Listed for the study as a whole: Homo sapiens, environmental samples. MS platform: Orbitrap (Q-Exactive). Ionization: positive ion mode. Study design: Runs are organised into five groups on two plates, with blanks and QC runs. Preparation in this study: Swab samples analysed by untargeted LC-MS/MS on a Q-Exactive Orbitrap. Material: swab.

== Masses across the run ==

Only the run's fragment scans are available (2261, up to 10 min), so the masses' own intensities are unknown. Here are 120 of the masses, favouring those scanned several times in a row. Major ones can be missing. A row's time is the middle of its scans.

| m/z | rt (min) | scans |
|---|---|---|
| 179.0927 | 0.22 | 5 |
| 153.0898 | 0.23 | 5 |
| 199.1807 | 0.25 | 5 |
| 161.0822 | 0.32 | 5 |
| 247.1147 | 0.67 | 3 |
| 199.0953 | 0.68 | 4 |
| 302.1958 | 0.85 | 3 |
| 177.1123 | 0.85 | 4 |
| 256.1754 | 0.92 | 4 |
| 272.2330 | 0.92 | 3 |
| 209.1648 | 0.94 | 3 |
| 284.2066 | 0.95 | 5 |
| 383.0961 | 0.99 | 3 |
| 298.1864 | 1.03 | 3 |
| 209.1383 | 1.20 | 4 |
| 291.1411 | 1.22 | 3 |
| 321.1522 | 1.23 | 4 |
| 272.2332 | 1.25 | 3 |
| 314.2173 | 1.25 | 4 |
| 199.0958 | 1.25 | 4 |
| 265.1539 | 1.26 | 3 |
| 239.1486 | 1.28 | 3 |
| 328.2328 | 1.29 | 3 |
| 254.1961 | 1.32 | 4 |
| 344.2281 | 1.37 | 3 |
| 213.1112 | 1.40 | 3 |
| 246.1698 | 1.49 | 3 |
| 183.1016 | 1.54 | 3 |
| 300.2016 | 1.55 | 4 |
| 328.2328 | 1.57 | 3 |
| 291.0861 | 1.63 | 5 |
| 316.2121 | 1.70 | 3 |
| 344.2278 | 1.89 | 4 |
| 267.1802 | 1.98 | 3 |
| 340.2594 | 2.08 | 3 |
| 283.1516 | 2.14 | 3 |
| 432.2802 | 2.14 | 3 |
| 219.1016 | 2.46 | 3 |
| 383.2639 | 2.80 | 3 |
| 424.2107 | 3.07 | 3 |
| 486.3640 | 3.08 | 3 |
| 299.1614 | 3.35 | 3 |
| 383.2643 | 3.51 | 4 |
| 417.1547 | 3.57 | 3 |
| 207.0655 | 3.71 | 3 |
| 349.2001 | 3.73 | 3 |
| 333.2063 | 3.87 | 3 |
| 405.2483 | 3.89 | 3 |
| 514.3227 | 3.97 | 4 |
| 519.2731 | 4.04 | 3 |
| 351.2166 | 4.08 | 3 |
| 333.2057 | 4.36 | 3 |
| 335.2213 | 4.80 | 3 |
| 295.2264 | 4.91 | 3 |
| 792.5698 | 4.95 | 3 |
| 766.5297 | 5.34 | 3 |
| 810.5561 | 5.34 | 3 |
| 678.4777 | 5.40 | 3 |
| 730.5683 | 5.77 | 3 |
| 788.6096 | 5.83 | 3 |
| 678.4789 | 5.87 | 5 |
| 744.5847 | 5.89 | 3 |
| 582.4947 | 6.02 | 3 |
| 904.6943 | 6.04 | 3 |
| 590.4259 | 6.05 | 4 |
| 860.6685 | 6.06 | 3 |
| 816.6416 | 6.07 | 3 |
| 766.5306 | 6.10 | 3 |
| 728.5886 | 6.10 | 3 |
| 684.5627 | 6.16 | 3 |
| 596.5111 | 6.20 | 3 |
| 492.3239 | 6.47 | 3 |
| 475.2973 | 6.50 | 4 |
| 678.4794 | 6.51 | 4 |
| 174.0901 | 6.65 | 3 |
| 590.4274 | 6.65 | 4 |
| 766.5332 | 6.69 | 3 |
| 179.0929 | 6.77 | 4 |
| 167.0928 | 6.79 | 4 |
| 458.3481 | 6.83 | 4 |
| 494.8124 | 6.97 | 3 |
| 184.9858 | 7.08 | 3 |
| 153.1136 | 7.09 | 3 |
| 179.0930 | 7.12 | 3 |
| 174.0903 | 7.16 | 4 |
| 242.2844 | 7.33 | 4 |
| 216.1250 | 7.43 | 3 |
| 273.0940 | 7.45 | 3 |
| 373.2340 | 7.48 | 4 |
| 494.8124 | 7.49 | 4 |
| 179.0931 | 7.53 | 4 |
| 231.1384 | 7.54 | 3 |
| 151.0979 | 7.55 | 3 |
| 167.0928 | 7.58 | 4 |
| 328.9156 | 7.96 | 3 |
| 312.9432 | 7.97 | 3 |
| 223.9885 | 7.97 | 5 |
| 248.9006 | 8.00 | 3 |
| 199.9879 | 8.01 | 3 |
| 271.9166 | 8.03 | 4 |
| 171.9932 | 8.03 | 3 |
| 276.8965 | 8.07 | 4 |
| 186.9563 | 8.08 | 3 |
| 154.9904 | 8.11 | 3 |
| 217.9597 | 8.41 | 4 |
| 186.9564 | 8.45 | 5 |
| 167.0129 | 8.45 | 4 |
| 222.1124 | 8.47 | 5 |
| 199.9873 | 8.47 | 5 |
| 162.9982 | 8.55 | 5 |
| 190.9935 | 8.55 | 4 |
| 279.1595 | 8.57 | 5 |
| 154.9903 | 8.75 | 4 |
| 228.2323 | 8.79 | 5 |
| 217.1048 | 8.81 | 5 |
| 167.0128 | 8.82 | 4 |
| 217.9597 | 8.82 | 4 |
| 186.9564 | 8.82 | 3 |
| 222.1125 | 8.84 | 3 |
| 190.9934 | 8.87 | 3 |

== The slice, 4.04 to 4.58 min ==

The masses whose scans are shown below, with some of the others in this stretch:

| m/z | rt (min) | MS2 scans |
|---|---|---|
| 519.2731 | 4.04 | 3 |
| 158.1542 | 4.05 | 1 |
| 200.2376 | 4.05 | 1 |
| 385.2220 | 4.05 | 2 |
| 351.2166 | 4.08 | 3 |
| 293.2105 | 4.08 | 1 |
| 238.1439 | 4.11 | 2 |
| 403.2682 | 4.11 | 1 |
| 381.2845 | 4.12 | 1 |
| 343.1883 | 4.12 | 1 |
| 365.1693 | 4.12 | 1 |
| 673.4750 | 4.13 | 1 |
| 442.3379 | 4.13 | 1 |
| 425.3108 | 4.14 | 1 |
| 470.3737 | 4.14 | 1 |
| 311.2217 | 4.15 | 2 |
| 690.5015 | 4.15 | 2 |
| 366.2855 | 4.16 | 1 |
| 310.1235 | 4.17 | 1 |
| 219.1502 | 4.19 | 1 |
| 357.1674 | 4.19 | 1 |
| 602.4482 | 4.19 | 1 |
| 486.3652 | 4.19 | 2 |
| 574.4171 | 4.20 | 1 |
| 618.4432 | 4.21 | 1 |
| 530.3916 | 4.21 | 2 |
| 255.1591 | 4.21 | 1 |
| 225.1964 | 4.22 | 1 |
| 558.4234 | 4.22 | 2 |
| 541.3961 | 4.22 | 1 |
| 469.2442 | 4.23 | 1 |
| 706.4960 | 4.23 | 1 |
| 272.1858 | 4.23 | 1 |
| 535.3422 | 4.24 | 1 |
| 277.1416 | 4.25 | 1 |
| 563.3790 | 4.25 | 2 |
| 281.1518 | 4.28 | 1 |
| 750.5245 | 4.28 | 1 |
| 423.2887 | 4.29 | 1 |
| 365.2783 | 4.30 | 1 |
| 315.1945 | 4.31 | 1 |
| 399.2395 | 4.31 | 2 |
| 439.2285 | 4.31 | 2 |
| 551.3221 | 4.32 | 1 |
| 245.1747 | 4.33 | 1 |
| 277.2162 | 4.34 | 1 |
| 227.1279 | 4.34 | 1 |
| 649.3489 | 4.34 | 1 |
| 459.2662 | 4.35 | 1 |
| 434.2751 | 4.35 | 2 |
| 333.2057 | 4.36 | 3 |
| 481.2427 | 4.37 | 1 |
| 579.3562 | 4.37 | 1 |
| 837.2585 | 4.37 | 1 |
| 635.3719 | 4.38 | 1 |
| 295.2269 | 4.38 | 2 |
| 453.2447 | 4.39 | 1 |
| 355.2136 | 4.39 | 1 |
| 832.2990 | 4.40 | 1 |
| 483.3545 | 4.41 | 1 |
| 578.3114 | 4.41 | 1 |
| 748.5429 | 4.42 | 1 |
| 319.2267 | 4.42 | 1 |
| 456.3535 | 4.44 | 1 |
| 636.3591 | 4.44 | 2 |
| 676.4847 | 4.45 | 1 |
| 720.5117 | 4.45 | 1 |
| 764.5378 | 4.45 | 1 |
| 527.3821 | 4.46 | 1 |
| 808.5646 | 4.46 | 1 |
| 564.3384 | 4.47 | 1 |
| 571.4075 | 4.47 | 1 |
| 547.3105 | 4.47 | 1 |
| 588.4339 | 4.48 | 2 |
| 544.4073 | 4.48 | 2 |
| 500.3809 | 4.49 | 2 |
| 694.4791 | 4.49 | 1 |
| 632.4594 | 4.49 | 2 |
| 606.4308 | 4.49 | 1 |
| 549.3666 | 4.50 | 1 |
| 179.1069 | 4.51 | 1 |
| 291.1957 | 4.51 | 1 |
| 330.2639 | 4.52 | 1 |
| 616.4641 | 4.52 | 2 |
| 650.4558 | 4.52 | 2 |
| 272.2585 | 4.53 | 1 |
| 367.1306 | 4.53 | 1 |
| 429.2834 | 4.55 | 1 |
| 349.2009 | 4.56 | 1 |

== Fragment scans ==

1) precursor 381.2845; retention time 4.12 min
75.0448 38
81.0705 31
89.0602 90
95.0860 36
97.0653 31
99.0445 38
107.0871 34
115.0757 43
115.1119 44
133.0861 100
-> Composition C19H41O7+; not identified further. Another ion of the same compound would help confirm this.
Peaks: m/z 75.0448 C3H7O2+; m/z 81.0705 C6H9+; m/z 89.0602 C4H9O2+; m/z 95.0860 C7H11+; m/z 97.0653 C6H9O+; m/z 99.0445 C5H7O2+; m/z 115.0757 C6H11O2+; m/z 115.1119 C7H15O+

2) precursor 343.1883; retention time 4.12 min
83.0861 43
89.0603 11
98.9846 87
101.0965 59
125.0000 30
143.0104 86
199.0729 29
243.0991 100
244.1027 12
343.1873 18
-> Tentatively bis(2-butoxyethyl) 2-hydroxyethyl phosphate, CCCCOCCOP(=O)(OCCO)OCCOCCCC (C14H31O7P, [M+H]+). Likely class: Organic phosphoric acids and derivatives.
Peaks: m/z 83.0861 C6H11+; m/z 89.0603 C4H9O2+; m/z 98.9846 H4O4P+; m/z 101.0965 C6H13O+; m/z 125.0000 C2H6O4P+; m/z 143.0104 C2H8O5P+; m/z 199.0729 C6H16O5P+; m/z 243.0991 C8H20O6P+; m/z 343.1873 C14H32O7P+ precursor
Structure candidates for C14H31O7P [M+H]+, most likely first: bis(2-butoxyethyl) 2-hydroxyethyl phosphate, CCCCOCCOP(=O)(OCCO)OCCOCCCC: 63%; CCCCOCCOCCOP(=O)(O)OCCOCCCC (in silico): 5%; something else: 32%

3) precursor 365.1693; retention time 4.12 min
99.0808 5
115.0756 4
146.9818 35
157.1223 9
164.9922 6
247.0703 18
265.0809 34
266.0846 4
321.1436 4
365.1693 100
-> Elutes with scan 2, and together they fit one molecule, C14H31O7P, as [M+H]+ there and [M+Na]+ here. That would make the ion C14H31NaO7P+.
Peaks: m/z 99.0808 C6H11O+; m/z 115.0756 C6H11O2+; m/z 146.9818 C2H5NaO4P+; m/z 157.1223 C9H17O2+; m/z 164.9922 C2H7NaO5P+; m/z 247.0703 C8H17NaO5P+; m/z 265.0809 C8H19NaO6P+; m/z 321.1436 C12H27NaO6P+; m/z 365.1693 C14H31NaO7P+ precursor
Structure candidates for C14H31O7P [M+Na]+, most likely first: bis(2-butoxyethyl) 2-hydroxyethyl phosphate, CCCCOCCOP(=O)(OCCO)OCCOCCCC: 49%; something else: 51%

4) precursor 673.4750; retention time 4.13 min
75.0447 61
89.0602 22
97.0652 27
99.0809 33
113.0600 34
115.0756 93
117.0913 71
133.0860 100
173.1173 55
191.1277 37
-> Ion C33H69O13+, likely [M+H]+ of C33H68O13; structure open.
Peaks: m/z 75.0447 C3H7O2+; m/z 89.0602 C4H9O2+; m/z 97.0652 C6H9O+; m/z 99.0809 C6H11O+; m/z 113.0600 C6H9O2+; m/z 115.0756 C6H11O2+; m/z 117.0913 C6H13O2+; m/z 173.1173 C9H17O3+; m/z 191.1277 C9H19O4+
Structure candidates for C33H68O13 [M+H]+, most likely first: CC(COCC(C)OC(C)COCC(C)OC(C)CO)OCC(O)COCC(C)OCC(C)OC(C)COCC(C)OC(C)CO: 10%; something else: 90%

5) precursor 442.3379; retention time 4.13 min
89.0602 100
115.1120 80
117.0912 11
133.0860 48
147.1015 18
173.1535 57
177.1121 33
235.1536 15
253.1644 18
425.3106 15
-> Ion C21H48NO8+, likely [M+NH4]+ of C21H44O8; structure open.
Peaks: m/z 89.0602 C4H9O2+; m/z 115.1120 C7H15O+; m/z 117.0912 C6H13O2+; m/z 147.1015 C7H15O3+; m/z 173.1535 C10H21O2+; m/z 177.1121 C8H17O4+; m/z 235.1536 C11H23O5+; m/z 253.1644 C11H25O6+; m/z 425.3106 C21H45O8+
Structure candidates for C21H44O8 [M+NH4]+, most likely first: CCCCOCC(C)OCC(C)OCC(C)OCCOCCOCCOCCO (in silico): 15%; something else: 85%

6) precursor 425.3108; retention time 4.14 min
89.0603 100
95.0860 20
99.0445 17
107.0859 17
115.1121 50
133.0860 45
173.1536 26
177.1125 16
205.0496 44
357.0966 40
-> Appears at about the same time as scan 5, and together they fit one molecule, C21H44O8, as [M+NH4]+ there and [M+H]+ here. That would make the ion C21H45O8+.
Peaks: m/z 89.0603 C4H9O2+; m/z 95.0860 C7H11+; m/z 99.0445 C5H7O2+; m/z 107.0859 C8H11+; m/z 115.1121 C7H15O+; m/z 173.1536 C10H21O2+; m/z 177.1125 C8H17O4+

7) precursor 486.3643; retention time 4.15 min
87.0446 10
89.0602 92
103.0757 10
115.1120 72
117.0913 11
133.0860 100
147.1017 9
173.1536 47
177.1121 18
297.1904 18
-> Ion C23H52NO9+, likely [M+NH4]+ of C23H48O9; structure open.
Peaks: m/z 87.0446 C4H7O2+; m/z 89.0602 C4H9O2+; m/z 103.0757 C5H11O2+; m/z 115.1120 C7H15O+; m/z 117.0913 C6H13O2+; m/z 147.1017 C7H15O3+; m/z 173.1536 C10H21O2+; m/z 177.1121 C8H17O4+; m/z 297.1904 C13H29O7+

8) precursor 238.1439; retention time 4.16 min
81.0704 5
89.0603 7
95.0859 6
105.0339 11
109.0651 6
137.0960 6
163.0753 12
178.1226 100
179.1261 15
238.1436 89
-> Composition C13H20NO3+; not identified further.
Peaks: m/z 81.0704 C6H9+; m/z 95.0859 C7H11+; m/z 105.0339 C7H5O+; m/z 109.0651 C7H9O+; m/z 137.0960 C9H13O+; m/z 163.0753 C10H11O2+; m/z 178.1226 C11H16NO+; m/z 238.1436 C13H20NO3+ precursor

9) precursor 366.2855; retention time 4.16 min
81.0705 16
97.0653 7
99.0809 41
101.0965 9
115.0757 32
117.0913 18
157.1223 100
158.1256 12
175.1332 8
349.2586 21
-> Ion C18H40NO6+, likely [M+NH4]+ of C18H36O6; structure open.
Peaks: m/z 81.0705 C6H9+; m/z 97.0653 C6H9O+; m/z 99.0809 C6H11O+; m/z 101.0965 C6H13O+; m/z 115.0757 C6H11O2+; m/z 117.0913 C6H13O2+; m/z 157.1223 C9H17O2+; m/z 175.1332 C9H19O3+; m/z 349.2586 C18H37O6+
Structure candidates for C18H36O6 [M+NH4]+, most likely first: CC1COC(C)COC(C)COC(C)COC(C)COC(C)CO1: 7%; 1,5,9,13,17,21-hexaoxacyclotetracosane, C1COCCCOCCCOCCCOCCCOCCCOC1: 4%; C=CCOCC(C)OCC(C)OCC(C)OCC(C)OCC(C)O: 4%; something else: 85%

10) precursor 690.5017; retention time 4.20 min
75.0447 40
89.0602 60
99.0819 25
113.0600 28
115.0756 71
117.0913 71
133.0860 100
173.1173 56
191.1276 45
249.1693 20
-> Elutes with scan 4, and the two masses fit one molecule, C33H68O13, as [M+H]+ there and [M+NH4]+ here. That would make the ion C33H72NO13+.
Peaks: m/z 75.0447 C3H7O2+; m/z 89.0602 C4H9O2+; m/z 113.0600 C6H9O2+; m/z 115.0756 C6H11O2+; m/z 117.0913 C6H13O2+; m/z 173.1173 C9H17O3+; m/z 191.1276 C9H19O4+; m/z 249.1693 C12H25O5+

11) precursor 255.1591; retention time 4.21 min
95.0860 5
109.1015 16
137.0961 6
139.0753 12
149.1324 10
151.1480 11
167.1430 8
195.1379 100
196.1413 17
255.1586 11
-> Composition C14H23O4+; not identified further.
Peaks: m/z 95.0860 C7H11+; m/z 109.1015 C8H13+; m/z 137.0961 C9H13O+; m/z 139.0753 C8H11O2+; m/z 149.1324 C11H17+; m/z 151.1480 C11H19+; m/z 167.1430 C11H19O+; m/z 195.1379 C12H19O2+; m/z 255.1586 C14H23O4+ precursor

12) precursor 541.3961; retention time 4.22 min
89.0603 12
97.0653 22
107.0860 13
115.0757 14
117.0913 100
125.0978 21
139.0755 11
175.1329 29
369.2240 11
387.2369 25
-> Tentatively PPG (9), CC(O)COC(C)COC(C)COC(C)COC(C)COC(C)COC(C)COC(C)COC(C)CO (C27H56O10, [M+H]+). This scan alone may not settle the call.
Peaks: m/z 89.0603 C4H9O2+; m/z 97.0653 C6H9O+; m/z 107.0860 C8H11+; m/z 115.0757 C6H11O2+; m/z 117.0913 C6H13O2+; m/z 139.0755 C8H11O2+; m/z 175.1329 C9H19O3+
Structure candidates for C27H56O10 [M+H]+, most likely first: PPG (9), CC(O)COC(C)COC(C)COC(C)COC(C)COC(C)COC(C)COC(C)COC(C)CO: 57%; something else: 43%

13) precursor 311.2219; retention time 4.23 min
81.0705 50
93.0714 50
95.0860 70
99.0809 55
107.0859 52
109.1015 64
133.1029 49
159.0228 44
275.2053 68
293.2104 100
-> Composition C18H31O4+; not identified further.
Peaks: m/z 81.0705 C6H9+; m/z 95.0860 C7H11+; m/z 99.0809 C6H11O+; m/z 107.0859 C8H11+; m/z 109.1015 C8H13+; m/z 293.2104 C18H29O3+

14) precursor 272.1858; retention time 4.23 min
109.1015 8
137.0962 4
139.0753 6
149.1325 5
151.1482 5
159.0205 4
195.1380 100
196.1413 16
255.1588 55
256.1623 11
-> Composition C14H26NO4+; not identified further.
Peaks: m/z 109.1015 C8H13+; m/z 139.0753 C8H11O2+; m/z 149.1325 C11H17+; m/z 151.1482 C11H19+; m/z 195.1380 C12H19O2+; m/z 255.1588 C14H23O4+

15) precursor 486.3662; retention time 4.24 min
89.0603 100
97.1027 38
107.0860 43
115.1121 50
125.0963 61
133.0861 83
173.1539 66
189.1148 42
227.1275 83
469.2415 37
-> Ion formula probably C23H52NO9+. This scan alone may not settle the call.
Peaks: m/z 89.0603 C4H9O2+; m/z 107.0860 C8H11+; m/z 115.1121 C7H15O+; m/z 125.0963 C8H13O+; m/z 173.1539 C10H21O2+; m/z 189.1148 C12H15NO+•; m/z 227.1275 C12H19O4+

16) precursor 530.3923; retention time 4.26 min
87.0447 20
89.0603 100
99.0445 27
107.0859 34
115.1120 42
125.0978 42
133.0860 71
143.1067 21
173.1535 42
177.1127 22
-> Ion C25H56NO10+, likely [M+NH4]+ of C25H52O10; structure open.
Peaks: m/z 87.0447 C4H7O2+; m/z 89.0603 C4H9O2+; m/z 99.0445 C5H7O2+; m/z 107.0859 C8H11+; m/z 115.1120 C7H15O+; m/z 143.1067 C8H15O2+; m/z 173.1535 C10H21O2+; m/z 177.1127 C8H17O4+

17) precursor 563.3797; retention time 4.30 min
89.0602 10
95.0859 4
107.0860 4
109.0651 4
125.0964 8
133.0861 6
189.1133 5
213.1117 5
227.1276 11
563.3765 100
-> Appears at about the same time as scan 12, and together they fit one molecule, C27H56O10, as [M+H]+ there and [M+Na]+ here. Going by this scan only: Ranked ion formulas (unconfirmed): C30H51N4O6+, score 0.15. Small ions: 125.0964 C8H13O+, 109.0651 C7H9O+, 107.0860 C8H11+, 95.0859 C7H11+, 89.0602 C4H9O2+. Often a marker: 89.0602 (polyethylene glycol unit); isomers are possible.

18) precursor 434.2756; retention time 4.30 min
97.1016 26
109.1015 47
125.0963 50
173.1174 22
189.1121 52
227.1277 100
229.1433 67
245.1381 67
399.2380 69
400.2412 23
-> Ion C21H40NO8+, likely [M+NH4]+ of C21H36O8; structure open.
Peaks: m/z 97.1016 C7H13+; m/z 109.1015 C8H13+; m/z 125.0963 C8H13O+; m/z 173.1174 C9H17O3+; m/z 189.1121 C9H17O4+; m/z 227.1277 C12H19O4+; m/z 229.1433 C12H21O4+; m/z 245.1381 C12H21O5+; m/z 399.2380 C21H35O7+

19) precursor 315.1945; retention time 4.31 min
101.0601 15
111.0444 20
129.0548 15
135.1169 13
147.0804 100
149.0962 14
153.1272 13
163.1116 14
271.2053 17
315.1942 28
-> Ion formula probably C20H27O3+.
Peaks: m/z 101.0601 C5H9O2+; m/z 111.0444 C6H7O2+; m/z 129.0548 C6H9O3+; m/z 135.1169 C10H15+; m/z 147.0804 C10H11O+; m/z 149.0962 C10H13O+; m/z 153.1272 C10H17O+; m/z 163.1116 C11H15O+; m/z 271.2053 C19H27O+; m/z 315.1942 C20H27O3+ precursor

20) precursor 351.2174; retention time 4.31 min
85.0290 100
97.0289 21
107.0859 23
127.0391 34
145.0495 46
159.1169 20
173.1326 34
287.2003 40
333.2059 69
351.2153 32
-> Composition C20H31O5+; not identified further.
Peaks: m/z 85.0290 C4H5O2+; m/z 97.0289 C5H5O2+; m/z 107.0859 C8H11+; m/z 127.0391 C6H7O3+; m/z 145.0495 C6H9O4+; m/z 159.1169 C12H15+; m/z 173.1326 C13H17+; m/z 287.2003 C19H27O2+; m/z 333.2059 C20H29O4+; m/z 351.2153 C20H31O5+ precursor

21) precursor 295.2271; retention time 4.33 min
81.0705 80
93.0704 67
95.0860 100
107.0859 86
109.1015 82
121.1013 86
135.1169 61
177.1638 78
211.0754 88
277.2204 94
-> Ion C18H31O3+, likely [M+H]+ of C18H30O3; structure open.
Peaks: m/z 81.0705 C6H9+; m/z 93.0704 C7H9+; m/z 95.0860 C7H11+; m/z 107.0859 C8H11+; m/z 109.1015 C8H13+; m/z 121.1013 C9H13+; m/z 135.1169 C10H15+; m/z 177.1638 C13H21+

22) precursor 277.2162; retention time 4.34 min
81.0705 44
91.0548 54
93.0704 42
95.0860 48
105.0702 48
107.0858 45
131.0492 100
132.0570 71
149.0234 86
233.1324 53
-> Appears at about the same time as scan 21, and the two masses fit one molecule, C18H30O3, as [M+H]+ there and [M+H-H2O]+ here. The ion is then C18H29O2+.
Peaks: m/z 81.0705 C6H9+; m/z 91.0548 C7H7+; m/z 93.0704 C7H9+; m/z 95.0860 C7H11+; m/z 105.0702 C8H9+; m/z 107.0858 C8H11+; m/z 131.0492 C9H7O+; m/z 132.0570 C9H8O+•

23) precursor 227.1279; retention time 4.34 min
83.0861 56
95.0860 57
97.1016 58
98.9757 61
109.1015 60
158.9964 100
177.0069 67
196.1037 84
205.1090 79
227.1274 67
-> Ion C12H19O4+, likely [M+H]+ of C12H18O4; structure open. This scan alone may not settle the call.
Peaks: m/z 83.0861 C6H11+; m/z 95.0860 C7H11+; m/z 97.1016 C7H13+; m/z 109.1015 C8H13+; m/z 227.1274 C12H19O4+ precursor
Structure candidates for C12H18O4 [M+H]+, most likely first: C#CCOC(=O)CCCCCCCC(=O)O (in silico): 8%; bis(prop-2-enyl) hexanedioate, C=CCOC(=O)CCCCC(=O)OCC=C: 6%; something else: 86%

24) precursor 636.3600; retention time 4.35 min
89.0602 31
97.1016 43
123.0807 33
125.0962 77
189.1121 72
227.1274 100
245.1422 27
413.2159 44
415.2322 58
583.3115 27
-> Ion formula probably C30H54NO13+.
Peaks: m/z 89.0602 C4H9O2+; m/z 97.1016 C7H13+; m/z 123.0807 C8H11O+; m/z 125.0962 C8H13O+; m/z 189.1121 C9H17O4+; m/z 227.1274 C12H19O4+; m/z 245.1422 C15H19NO2+•; m/z 413.2159 C21H33O8+; m/z 415.2322 C21H35O8+; m/z 583.3115 C30H47O11+

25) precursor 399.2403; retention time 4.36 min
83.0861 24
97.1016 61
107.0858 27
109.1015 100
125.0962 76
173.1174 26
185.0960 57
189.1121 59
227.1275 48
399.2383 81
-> Elutes with scan 18, and the two masses fit one molecule, C21H36O8, as [M+NH4]+ there and [M+H-H2O]+ here. That would make the ion C21H35O7+.
Peaks: m/z 83.0861 C6H11+; m/z 97.1016 C7H13+; m/z 107.0858 C8H11+; m/z 109.1015 C8H13+; m/z 125.0962 C8H13O+; m/z 173.1174 C9H17O3+; m/z 185.0960 C13H13O+; m/z 189.1121 C9H17O4+; m/z 227.1275 C12H19O4+; m/z 399.2383 C21H35O7+ precursor

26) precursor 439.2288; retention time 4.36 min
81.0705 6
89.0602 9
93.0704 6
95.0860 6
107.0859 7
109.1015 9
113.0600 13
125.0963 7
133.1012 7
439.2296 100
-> Small ions: 125.0963 C8H13O+, 113.0600 C6H9O2+, 109.1015 C8H13+, 107.0859 C8H11+, 95.0860 C7H11+, 93.0704 C7H9+, 89.0602 C4H9O2+, 81.0705 C6H9+. Often a marker: 89.0602 (polyethylene glycol unit); isomers are possible.

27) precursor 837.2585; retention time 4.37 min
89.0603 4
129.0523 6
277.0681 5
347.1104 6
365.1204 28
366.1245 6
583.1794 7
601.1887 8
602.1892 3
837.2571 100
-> Ion C40H46NaO18+, likely [M+Na]+ of C40H46O18; structure open.
Peaks: m/z 89.0603 C4H9O2+; m/z 129.0523 C4H10NaO3+; m/z 277.0681 C12H14NaO6+; m/z 347.1104 C16H20NaO7+; m/z 365.1204 C16H22NaO8+; m/z 837.2571 C40H46NaO18+ precursor
Structure candidates for C40H46O18 [M+Na]+, most likely first: O=C(OCCOCCO)c1ccccc1C(=O)OCCOCCOC(=O)c1ccccc1C(=O)OCCOCCOC(=O)c1ccccc1C(=O)OCCOCCO (in silico): 14%; COCC(O)COC(=O)c1ccccc1C(=O)OCCOCCOC(=O)c1ccccc1C(=O)OCCOCCOC(=O)c1ccccc1C(=O)OCC(O)COC (in silico): 4%; something else: 82%

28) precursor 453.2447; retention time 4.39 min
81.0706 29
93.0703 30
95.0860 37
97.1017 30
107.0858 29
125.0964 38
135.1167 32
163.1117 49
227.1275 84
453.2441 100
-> Composition C22H38NaO8+; not identified further. Another ion of the same compound would help confirm this.
Peaks: m/z 81.0706 C6H9+; m/z 93.0703 C7H9+; m/z 95.0860 C7H11+; m/z 97.1017 C7H13+; m/z 107.0858 C8H11+; m/z 125.0964 C8H13O+; m/z 135.1167 C10H15+; m/z 163.1117 C11H15O+; m/z 227.1275 C12H19O4+; m/z 453.2441 C22H38NaO8+ precursor

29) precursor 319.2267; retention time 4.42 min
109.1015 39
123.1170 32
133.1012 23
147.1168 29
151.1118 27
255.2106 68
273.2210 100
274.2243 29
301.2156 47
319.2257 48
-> Composition C20H31O3+; not identified further.
Peaks: m/z 109.1015 C8H13+; m/z 123.1170 C9H15+; m/z 147.1168 C11H15+; m/z 151.1118 C10H15O+; m/z 255.2106 C19H27+; m/z 273.2210 C19H29O+; m/z 301.2156 C20H29O2+; m/z 319.2257 C20H31O3+ precursor

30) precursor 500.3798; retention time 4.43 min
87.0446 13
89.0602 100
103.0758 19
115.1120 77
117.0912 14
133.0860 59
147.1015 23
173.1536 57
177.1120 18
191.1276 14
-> Ion C24H54NO9+, likely [M+NH4]+ of C24H50O9; structure open. Likely class: Organooxygen compounds.
Peaks: m/z 87.0446 C4H7O2+; m/z 89.0602 C4H9O2+; m/z 103.0758 C5H11O2+; m/z 115.1120 C7H15O+; m/z 117.0912 C6H13O2+; m/z 147.1015 C7H15O3+; m/z 173.1536 C10H21O2+; m/z 177.1120 C8H17O4+; m/z 191.1276 C9H19O4+

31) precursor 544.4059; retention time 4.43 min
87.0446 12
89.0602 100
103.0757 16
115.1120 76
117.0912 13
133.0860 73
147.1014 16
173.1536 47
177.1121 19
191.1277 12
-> Ion C26H58NO10+, likely [M+NH4]+ of C26H54O10; structure open.
Peaks: m/z 87.0446 C4H7O2+; m/z 89.0602 C4H9O2+; m/z 103.0757 C5H11O2+; m/z 115.1120 C7H15O+; m/z 117.0912 C6H13O2+; m/z 147.1014 C7H15O3+; m/z 173.1536 C10H21O2+; m/z 177.1121 C8H17O4+; m/z 191.1277 C9H19O4+
Structure candidates for C26H54O10 [M+NH4]+, most likely first: CCCCOCC(C)OCC(C)OCC(C)OCC(C)OCCOCCOCCOCCOCCO (in silico): 10%; something else: 90%

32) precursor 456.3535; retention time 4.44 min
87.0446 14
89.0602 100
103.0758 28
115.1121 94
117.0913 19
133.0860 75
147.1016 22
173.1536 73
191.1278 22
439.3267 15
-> Ion C22H50NO8+, likely [M+NH4]+ of C22H46O8; structure open.
Peaks: m/z 87.0446 C4H7O2+; m/z 89.0602 C4H9O2+; m/z 103.0758 C5H11O2+; m/z 115.1121 C7H15O+; m/z 117.0913 C6H13O2+; m/z 147.1016 C7H15O3+; m/z 173.1536 C10H21O2+; m/z 191.1278 C9H19O4+; m/z 439.3267 C22H47O8+
Structure candidates for C22H46O8 [M+NH4]+, most likely first: CCCCOCC(C)OCC(C)OCC(C)OCC(C)OCCOCCOCCO (in silico): 11%; something else: 89%

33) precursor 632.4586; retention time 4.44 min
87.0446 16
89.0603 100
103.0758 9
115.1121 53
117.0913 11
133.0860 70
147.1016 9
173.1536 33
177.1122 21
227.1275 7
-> Ion C30H66NO12+, likely [M+NH4]+ of C30H62O12; structure open. Likely class: Organooxygen compounds.
Peaks: m/z 87.0446 C4H7O2+; m/z 89.0603 C4H9O2+; m/z 103.0758 C5H11O2+; m/z 115.1121 C7H15O+; m/z 117.0913 C6H13O2+; m/z 147.1016 C7H15O3+; m/z 173.1536 C10H21O2+; m/z 177.1122 C8H17O4+; m/z 227.1275 C12H19O4+

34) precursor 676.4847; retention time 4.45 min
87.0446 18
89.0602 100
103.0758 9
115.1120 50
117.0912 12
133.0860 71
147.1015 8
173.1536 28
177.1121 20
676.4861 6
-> Ion C32H70NO13+, likely [M+NH4]+ of C32H66O13; structure open. Likely class: Organooxygen compounds.
Peaks: m/z 87.0446 C4H7O2+; m/z 89.0602 C4H9O2+; m/z 103.0758 C5H11O2+; m/z 115.1120 C7H15O+; m/z 117.0912 C6H13O2+; m/z 147.1015 C7H15O3+; m/z 173.1536 C10H21O2+; m/z 177.1121 C8H17O4+; m/z 676.4861 C32H70NO13+ precursor

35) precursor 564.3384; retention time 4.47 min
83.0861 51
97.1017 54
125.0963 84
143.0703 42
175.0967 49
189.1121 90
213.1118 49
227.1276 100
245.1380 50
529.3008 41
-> Composition C27H50NO11+; not identified further.
Peaks: m/z 83.0861 C6H11+; m/z 97.1017 C7H13+; m/z 125.0963 C8H13O+; m/z 143.0703 C7H11O3+; m/z 175.0967 C8H15O4+; m/z 189.1121 C9H17O4+; m/z 213.1118 C11H17O4+; m/z 227.1276 C12H19O4+; m/z 245.1380 C12H21O5+; m/z 529.3008 C27H45O10+

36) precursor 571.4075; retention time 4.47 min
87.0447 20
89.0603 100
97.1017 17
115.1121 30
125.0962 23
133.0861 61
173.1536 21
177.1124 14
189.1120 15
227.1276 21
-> Ranked ion formulas (unconfirmed): C29H55N4O7+, score 0.08. Small ions: 125.0962 C8H13O+, 115.1121 C7H15O+, 97.1017 C7H13+, 89.0603 C4H9O2+, 87.0447 C4H7O2+. Often a marker: 89.0603 (polyethylene glycol unit); isomers are possible.

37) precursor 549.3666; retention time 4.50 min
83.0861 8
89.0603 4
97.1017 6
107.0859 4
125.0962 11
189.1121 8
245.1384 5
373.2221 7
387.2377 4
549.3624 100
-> Small ions: 125.0962 C8H13O+, 107.0859 C8H11+, 97.1017 C7H13+, 89.0603 C4H9O2+, 83.0861 C6H11+. Often a marker: 89.0603 (polyethylene glycol unit); isomers are possible.

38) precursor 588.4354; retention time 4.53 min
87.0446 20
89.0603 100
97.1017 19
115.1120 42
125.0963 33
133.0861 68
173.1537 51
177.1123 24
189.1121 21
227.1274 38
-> Small ions: 125.0963 C8H13O+, 115.1120 C7H15O+, 97.1017 C7H13+, 89.0603 C4H9O2+, 87.0446 C4H7O2+. Often a marker: 89.0603 (polyethylene glycol unit); isomers are possible.

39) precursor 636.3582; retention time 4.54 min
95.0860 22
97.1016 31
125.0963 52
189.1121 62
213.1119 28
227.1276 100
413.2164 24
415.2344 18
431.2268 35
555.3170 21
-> Ion C30H54NO13+, likely [M+NH4]+ of C30H50O13; structure open.
Peaks: m/z 95.0860 C7H11+; m/z 97.1016 C7H13+; m/z 125.0963 C8H13O+; m/z 189.1121 C9H17O4+; m/z 213.1119 C11H17O4+; m/z 227.1276 C12H19O4+; m/z 413.2164 C21H33O8+; m/z 415.2344 C21H35O8+; m/z 431.2268 C21H35O9+; m/z 555.3170 C29H47O10+

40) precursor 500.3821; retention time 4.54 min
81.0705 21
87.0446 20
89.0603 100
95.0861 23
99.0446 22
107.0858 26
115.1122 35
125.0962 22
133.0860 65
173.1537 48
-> Small ions: 125.0962 C8H13O+, 115.1122 C7H15O+, 107.0858 C8H11+, 99.0446 C5H7O2+, 95.0861 C7H11+, 89.0603 C4H9O2+, 87.0446 C4H7O2+, 81.0705 C6H9+. Often a marker: 89.0603 (polyethylene glycol unit); isomers are possible.

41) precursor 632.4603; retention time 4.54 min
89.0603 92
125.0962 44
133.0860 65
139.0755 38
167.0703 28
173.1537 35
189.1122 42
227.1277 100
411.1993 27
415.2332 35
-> Ion C30H66NO12+, likely [M+NH4]+ of C30H62O12; structure open. This scan alone may not settle the call.
Peaks: m/z 89.0603 C4H9O2+; m/z 125.0962 C8H13O+; m/z 139.0755 C8H11O2+; m/z 167.0703 C9H11O3+; m/z 173.1537 C10H21O2+; m/z 189.1122 C9H17O4+; m/z 227.1277 C12H19O4+

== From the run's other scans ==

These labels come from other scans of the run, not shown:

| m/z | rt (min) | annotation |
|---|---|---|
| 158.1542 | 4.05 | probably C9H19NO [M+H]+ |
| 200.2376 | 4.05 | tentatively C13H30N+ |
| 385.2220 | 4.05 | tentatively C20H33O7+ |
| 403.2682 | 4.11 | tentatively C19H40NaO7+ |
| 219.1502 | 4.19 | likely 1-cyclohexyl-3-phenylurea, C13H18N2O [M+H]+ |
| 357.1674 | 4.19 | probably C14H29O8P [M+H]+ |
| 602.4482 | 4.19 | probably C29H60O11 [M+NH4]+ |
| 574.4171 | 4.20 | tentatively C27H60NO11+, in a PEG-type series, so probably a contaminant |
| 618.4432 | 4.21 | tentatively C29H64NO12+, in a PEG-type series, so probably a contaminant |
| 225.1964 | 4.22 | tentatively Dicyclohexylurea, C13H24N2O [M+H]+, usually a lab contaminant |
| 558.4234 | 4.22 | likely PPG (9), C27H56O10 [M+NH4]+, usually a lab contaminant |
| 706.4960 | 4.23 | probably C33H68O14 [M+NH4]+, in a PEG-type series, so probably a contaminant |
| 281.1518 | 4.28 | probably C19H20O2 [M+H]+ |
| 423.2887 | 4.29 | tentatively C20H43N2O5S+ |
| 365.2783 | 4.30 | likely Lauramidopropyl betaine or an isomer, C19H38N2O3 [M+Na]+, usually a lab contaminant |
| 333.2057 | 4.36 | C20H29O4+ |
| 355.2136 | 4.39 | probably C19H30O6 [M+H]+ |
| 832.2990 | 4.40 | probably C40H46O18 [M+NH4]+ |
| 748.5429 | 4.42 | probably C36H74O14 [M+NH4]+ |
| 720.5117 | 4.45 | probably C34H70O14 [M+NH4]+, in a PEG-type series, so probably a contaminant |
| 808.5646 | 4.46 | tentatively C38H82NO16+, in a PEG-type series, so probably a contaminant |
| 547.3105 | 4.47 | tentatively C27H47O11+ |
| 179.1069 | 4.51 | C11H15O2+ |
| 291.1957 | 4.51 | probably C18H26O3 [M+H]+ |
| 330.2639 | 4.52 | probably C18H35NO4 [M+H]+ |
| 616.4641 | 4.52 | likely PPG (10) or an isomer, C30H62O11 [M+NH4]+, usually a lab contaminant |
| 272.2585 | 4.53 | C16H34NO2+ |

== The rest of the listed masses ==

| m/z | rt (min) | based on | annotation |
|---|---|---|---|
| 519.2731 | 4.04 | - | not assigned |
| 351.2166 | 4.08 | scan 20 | C20H31O5+ |
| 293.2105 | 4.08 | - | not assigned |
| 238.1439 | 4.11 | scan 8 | C13H20NO3+ |
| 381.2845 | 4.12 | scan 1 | probably C19H41O7+ |
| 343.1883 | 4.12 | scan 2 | tentatively bis(2-butoxyethyl) 2-hydroxyethyl phosphate, C14H31O7P [M+H]+, usually a lab contaminant |
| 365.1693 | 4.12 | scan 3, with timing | probably [M+Na]+ of the molecule that gives 343.1883 (tentatively bis(2-butoxyethyl) 2-hydroxyethyl phosphate), usually a lab contaminant |
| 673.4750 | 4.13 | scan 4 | probably C33H68O13 [M+H]+ |
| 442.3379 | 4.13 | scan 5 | probably C21H44O8 [M+NH4]+, in a PEG-type series, so probably a contaminant |
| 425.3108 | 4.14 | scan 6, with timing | probably [M+H]+ of the molecule that gives 442.3379 (C21H44O8), in a PEG-type series, so probably a contaminant |
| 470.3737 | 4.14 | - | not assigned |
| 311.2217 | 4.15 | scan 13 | C18H31O4+ |
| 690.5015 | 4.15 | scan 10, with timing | probably [M+NH4]+ of the molecule that gives 673.4750 (C33H68O13) |
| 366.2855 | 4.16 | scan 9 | probably C18H36O6 [M+NH4]+ |
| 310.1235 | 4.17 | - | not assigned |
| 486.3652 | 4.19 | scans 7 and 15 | probably C23H48O9 [M+NH4]+, in a PEG-type series, so probably a contaminant |
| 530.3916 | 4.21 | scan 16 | probably C25H52O10 [M+NH4]+, in a PEG-type series, so probably a contaminant |
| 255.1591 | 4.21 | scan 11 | C14H23O4+ |
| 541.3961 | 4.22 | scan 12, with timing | probably [M+H]+ of the molecule that gives 558.4234 (likely PPG (9)), usually a lab contaminant |
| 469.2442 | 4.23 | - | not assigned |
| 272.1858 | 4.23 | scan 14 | C14H26NO4+ |
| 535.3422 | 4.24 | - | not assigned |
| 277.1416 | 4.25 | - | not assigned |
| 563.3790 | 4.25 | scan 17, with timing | probably [M+Na]+ of the molecule that gives 558.4234 (likely PPG (9)), usually a lab contaminant |
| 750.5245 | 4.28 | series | probably an ethoxylated polymer, one of a series with steps of C2H4O |
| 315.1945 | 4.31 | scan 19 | tentatively C20H27O3+ |
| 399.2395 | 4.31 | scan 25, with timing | probably [M+H-H2O]+ of the molecule that gives 434.2751 (C21H36O8) |
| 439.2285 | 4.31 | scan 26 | not assigned |
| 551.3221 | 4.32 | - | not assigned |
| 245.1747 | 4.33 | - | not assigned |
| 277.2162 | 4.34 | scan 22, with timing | probably [M+H-H2O]+ of the molecule that gives 295.2269 (C18H30O3) |
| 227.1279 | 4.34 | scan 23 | probably C12H18O4 [M+H]+ |
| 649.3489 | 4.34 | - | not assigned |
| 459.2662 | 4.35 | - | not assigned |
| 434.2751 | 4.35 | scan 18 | probably C21H36O8 [M+NH4]+ |
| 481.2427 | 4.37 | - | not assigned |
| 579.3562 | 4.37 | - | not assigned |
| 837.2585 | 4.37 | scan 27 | probably C40H46O18 [M+Na]+ |
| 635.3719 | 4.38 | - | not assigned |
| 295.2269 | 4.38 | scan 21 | probably C18H30O3 [M+H]+ |
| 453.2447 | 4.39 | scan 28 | probably C22H38NaO8+ |
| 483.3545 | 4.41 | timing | probably [M+H]+ of the molecule that gives 500.3809 (C24H50O9), in a PEG-type series, so probably a contaminant |
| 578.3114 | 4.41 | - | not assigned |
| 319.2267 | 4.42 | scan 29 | C20H31O3+ |
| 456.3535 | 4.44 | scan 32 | probably C22H46O8 [M+NH4]+, in a PEG-type series, so probably a contaminant |
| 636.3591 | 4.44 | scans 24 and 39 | probably C30H50O13 [M+NH4]+ |
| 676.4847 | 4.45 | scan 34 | probably C32H66O13 [M+NH4]+, in a PEG-type series, so probably a contaminant |
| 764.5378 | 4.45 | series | probably an ethoxylated polymer, one of a series with steps of C2H4O |
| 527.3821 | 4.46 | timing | probably [M+H]+ of the molecule that gives 544.4073 (C26H54O10), in a PEG-type series, so probably a contaminant |
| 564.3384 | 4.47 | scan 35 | C27H50NO11+ |
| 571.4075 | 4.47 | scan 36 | not assigned |
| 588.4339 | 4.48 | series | probably an ethoxylated polymer, one of a series with steps of C2H4O |
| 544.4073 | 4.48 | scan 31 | probably C26H54O10 [M+NH4]+, in a PEG-type series, so probably a contaminant |
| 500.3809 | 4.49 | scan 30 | probably C24H50O9 [M+NH4]+, in a PEG-type series, so probably a contaminant |
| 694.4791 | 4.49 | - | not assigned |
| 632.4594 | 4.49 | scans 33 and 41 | probably C30H62O12 [M+NH4]+, in a PEG-type series, so probably a contaminant |
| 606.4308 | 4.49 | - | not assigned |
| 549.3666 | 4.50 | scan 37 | not assigned |
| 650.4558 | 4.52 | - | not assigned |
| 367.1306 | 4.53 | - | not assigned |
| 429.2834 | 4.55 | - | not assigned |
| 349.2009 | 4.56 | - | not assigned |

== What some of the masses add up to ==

- At 4.12 min, 2 masses probably come from one molecule, tentatively bis(2-butoxyethyl) 2-hydroxyethyl phosphate (C14H31O7P), usually a lab contaminant: 343.1883 [M+H]+ and 365.1693 [M+Na]+.
- At 4.13 min, 2 masses probably come from one molecule, C33H68O13: 673.4750 [M+H]+ and 690.5015 [M+NH4]+.
- At 4.13 min, 2 masses probably come from one molecule, C21H44O8, in a PEG-type series, so probably a contaminant: 442.3379 [M+NH4]+ and 425.3108 [M+H]+.
- At 4.22 min, 3 masses probably come from one molecule, likely PPG (9) (C27H56O10), usually a lab contaminant: 558.4234 [M+NH4]+, 541.3961 [M+H]+ and 563.3790 [M+Na]+.
- At 4.35 min, 2 masses probably come from one molecule, C21H36O8: 434.2751 [M+NH4]+ and 399.2395 [M+H-H2O]+.
- At 4.38 min, 2 masses probably come from one molecule, C18H30O3: 295.2269 [M+H]+ and 277.2162 [M+H-H2O]+.
- At 4.48 min, 2 masses probably come from one molecule, C26H54O10, in a PEG-type series, so probably a contaminant: 544.4073 [M+NH4]+ and 527.3821 [M+H]+.
- At 4.49 min, 2 masses probably come from one molecule, C24H50O9, in a PEG-type series, so probably a contaminant: 500.3809 [M+NH4]+ and 483.3545 [M+H]+.